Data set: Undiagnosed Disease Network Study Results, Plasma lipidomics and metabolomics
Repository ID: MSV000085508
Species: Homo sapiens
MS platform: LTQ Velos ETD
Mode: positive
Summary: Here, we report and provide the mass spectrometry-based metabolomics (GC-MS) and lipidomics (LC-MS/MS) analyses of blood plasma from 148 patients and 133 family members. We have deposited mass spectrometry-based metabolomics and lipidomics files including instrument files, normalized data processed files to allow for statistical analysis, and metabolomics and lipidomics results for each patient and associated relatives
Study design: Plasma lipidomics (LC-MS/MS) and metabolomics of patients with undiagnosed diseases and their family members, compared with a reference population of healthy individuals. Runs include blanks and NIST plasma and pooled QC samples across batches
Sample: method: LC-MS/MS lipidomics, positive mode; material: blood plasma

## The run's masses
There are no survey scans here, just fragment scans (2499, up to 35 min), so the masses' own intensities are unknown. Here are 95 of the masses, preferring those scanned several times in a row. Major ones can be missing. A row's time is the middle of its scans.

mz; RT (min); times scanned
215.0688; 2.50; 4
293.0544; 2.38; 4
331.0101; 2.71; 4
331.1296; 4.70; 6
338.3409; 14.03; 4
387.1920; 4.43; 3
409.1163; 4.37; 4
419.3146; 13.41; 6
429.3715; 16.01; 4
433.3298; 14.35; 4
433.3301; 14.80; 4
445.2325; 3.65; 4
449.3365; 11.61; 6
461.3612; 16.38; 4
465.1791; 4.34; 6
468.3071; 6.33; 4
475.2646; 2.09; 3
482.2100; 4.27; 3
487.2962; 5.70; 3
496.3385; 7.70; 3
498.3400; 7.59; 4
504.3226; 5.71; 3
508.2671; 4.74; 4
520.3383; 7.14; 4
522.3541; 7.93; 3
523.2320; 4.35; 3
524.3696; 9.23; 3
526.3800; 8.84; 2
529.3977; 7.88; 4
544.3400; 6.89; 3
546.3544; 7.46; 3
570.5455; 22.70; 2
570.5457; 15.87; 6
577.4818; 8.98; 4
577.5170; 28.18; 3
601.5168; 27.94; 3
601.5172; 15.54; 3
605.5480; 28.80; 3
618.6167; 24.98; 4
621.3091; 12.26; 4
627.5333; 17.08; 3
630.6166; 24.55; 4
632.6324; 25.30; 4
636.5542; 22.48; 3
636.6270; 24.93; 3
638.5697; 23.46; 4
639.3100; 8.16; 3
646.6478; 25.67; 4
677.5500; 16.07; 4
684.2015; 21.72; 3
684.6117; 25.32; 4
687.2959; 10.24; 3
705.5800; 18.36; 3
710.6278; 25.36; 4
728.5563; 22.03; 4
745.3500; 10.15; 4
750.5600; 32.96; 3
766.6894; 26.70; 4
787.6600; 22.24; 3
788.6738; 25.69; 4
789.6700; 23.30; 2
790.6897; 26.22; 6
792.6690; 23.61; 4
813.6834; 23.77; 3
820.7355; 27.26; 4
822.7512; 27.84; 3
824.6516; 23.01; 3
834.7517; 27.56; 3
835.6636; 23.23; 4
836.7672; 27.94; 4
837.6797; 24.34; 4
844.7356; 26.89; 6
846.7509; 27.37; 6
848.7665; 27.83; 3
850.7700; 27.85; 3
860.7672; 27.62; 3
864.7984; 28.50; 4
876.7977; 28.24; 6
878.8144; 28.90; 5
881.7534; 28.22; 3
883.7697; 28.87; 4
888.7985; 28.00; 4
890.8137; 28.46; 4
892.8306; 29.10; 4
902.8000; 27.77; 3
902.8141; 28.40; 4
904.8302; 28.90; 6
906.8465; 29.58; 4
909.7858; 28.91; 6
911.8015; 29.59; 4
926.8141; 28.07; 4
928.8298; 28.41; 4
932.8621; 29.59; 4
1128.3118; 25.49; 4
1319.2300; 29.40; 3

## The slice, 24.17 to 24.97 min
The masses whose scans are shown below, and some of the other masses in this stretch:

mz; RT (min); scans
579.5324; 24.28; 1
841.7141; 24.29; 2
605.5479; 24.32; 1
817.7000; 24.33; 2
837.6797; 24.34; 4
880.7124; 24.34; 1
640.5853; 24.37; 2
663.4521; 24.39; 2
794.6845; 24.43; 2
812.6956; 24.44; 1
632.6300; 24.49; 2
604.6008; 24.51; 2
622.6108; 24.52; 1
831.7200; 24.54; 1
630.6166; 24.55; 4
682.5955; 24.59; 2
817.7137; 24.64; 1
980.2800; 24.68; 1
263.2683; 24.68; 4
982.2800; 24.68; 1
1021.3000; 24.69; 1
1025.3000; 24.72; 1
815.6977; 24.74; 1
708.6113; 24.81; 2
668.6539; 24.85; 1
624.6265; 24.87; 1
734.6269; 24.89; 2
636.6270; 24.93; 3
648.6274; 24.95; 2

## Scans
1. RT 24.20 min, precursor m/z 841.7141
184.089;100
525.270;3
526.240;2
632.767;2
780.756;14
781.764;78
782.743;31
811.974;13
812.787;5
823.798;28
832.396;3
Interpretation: Best ion formula, uncertain: C49H98N2O6P+. A better scan would help confirm this.

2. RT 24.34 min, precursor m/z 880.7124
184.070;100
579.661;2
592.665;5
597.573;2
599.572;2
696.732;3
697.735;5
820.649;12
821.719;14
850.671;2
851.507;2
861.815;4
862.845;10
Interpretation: Best ion formula, uncertain: C52H99NO7P+.

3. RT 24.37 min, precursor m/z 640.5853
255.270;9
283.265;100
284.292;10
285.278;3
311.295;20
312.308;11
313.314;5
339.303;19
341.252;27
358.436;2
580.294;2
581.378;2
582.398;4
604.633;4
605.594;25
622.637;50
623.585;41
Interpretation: Best ion formula, uncertain: C39H78NO5+.

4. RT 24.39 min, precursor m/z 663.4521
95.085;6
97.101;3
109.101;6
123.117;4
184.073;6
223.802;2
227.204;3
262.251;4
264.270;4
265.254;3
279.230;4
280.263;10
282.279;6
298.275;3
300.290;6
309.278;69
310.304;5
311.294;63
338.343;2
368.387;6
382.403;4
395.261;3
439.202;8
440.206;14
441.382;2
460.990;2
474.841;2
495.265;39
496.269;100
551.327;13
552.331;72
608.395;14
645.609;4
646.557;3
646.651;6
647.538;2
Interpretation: Best ion formula, uncertain: C42H64O4P+.

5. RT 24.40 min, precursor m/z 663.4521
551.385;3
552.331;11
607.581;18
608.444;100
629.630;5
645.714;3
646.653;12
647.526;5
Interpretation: Best ion formula, uncertain: C42H64O4P+. A better scan would help confirm this. Some main peaks are unassigned, so the spectrum may be mixed.

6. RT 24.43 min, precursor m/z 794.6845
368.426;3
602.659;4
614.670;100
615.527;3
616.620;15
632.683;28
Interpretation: C48H92NO7+; most likely C48H93NO8 as [M+H-H2O]+. No structure assigned. A better scan would help confirm this.
Fragment ions: 602.659 C42H84N+ (C6H8O7 lost)

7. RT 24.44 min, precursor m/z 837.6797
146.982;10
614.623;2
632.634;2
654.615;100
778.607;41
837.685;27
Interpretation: Probably SM 42:1;O2, C47H95N2O6P, as [M+Na]+.
Fragment ions: 837.685 C47H95N2NaO6P+ precursor | 778.607 C44H86NNaO6P+ (C3H9N lost) | 146.982 C2H5NaO4P+

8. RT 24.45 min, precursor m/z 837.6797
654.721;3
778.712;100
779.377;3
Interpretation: The ion is C47H95N2NaO6P+. A better scan would help confirm this.

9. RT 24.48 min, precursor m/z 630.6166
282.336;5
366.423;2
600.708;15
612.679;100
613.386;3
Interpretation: Best ion formula, uncertain: C42H80NO2+. A better scan would help confirm this. Some main peaks are unassigned, so the spectrum may be mixed.

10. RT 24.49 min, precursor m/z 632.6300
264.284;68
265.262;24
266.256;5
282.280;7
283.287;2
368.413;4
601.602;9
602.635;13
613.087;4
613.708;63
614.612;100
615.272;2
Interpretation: The ion is C42H82NO2+. A better scan would help confirm this. Some main peaks are unassigned, so the spectrum may be mixed.

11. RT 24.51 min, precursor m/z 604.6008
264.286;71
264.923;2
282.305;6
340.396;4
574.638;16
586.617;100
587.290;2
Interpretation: Reads as inorganic or metal-containing ion.

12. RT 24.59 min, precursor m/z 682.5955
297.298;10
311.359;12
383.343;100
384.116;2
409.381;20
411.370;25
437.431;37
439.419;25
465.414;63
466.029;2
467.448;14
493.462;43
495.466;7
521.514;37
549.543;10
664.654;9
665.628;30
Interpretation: Best ion formula, uncertain: C41H80NO6+. A better scan would help confirm this.

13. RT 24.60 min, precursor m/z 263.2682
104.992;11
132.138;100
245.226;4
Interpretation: Best ion formula, uncertain: C14H35N2O2+.
Fragment ions: 132.138 C7H18NO+ (C7H17NO lost)

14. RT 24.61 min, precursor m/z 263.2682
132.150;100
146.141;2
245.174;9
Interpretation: Best ion formula, uncertain: C14H35N2O2+. A better scan would help confirm this.

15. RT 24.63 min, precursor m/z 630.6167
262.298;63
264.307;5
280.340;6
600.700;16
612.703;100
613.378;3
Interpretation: The ion is C42H80NO2+. A better scan would help confirm this. Some main peaks are unassigned, so the spectrum may be mixed.

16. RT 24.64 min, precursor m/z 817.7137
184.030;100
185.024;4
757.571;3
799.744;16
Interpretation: The ion is C47H98N2O6P+. A better scan would help confirm this.

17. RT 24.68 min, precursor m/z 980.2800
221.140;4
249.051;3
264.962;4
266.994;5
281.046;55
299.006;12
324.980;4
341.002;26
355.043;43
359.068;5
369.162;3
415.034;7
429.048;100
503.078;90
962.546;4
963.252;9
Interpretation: Reads as siloxane background ion. A better scan would help confirm this.

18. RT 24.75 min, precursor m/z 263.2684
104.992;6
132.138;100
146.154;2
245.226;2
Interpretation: Best ion formula, uncertain: C14H35N2O2+.
Fragment ions: 132.138 C7H18NO+ (C7H17NO lost)

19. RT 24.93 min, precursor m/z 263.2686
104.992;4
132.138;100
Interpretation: Best ion formula, uncertain: C14H35N2O2+.
Fragment ions: 132.138 C7H18NO+ (C7H17NO lost)

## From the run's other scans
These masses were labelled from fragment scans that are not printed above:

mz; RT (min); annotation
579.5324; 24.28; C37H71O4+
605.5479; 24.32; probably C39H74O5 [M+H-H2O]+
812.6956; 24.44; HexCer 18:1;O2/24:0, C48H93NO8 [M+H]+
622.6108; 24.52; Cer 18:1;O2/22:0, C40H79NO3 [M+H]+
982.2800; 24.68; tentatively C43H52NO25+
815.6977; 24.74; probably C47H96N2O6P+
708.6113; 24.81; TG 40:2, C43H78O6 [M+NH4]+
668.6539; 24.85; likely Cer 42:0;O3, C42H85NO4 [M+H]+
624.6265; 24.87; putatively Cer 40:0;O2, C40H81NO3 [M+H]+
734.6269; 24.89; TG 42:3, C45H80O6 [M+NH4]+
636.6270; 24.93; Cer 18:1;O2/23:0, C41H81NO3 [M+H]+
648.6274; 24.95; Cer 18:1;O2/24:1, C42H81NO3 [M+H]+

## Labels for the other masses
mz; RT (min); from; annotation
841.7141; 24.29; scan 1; tentatively C49H98N2O6P+
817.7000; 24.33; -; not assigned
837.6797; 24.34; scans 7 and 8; likely SM 42:1;O2, C47H95N2O6P [M+Na]+
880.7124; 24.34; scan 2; tentatively C52H99NO7P+
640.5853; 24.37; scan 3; tentatively C39H78NO5+
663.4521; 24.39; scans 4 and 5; tentatively C42H64O4P+
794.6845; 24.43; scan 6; probably C48H93NO8 [M+H-H2O]+
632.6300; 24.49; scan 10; probably C42H82NO2+ (the spectrum may be mixed)
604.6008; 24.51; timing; probably [M+H-H2O]+ of the molecule that gives 622.6108 (Cer 18:1;O2/22:0)
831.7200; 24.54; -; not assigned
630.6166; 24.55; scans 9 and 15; tentatively C42H80NO2+ (the spectrum may be mixed)
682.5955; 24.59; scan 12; tentatively C41H80NO6+
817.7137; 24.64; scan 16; probably C47H98N2O6P+
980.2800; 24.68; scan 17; probably a siloxane background ion
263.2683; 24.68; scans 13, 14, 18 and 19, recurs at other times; tentatively C14H35N2O2+ (perhaps background, or a peak's tail)
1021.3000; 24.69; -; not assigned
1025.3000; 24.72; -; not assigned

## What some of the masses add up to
- At 24.52 min, 2 masses probably come from one molecule, Cer 18:1;O2/22:0 (C40H79NO3): 622.6108 [M+H]+ and 604.6008 [M+H-H2O]+.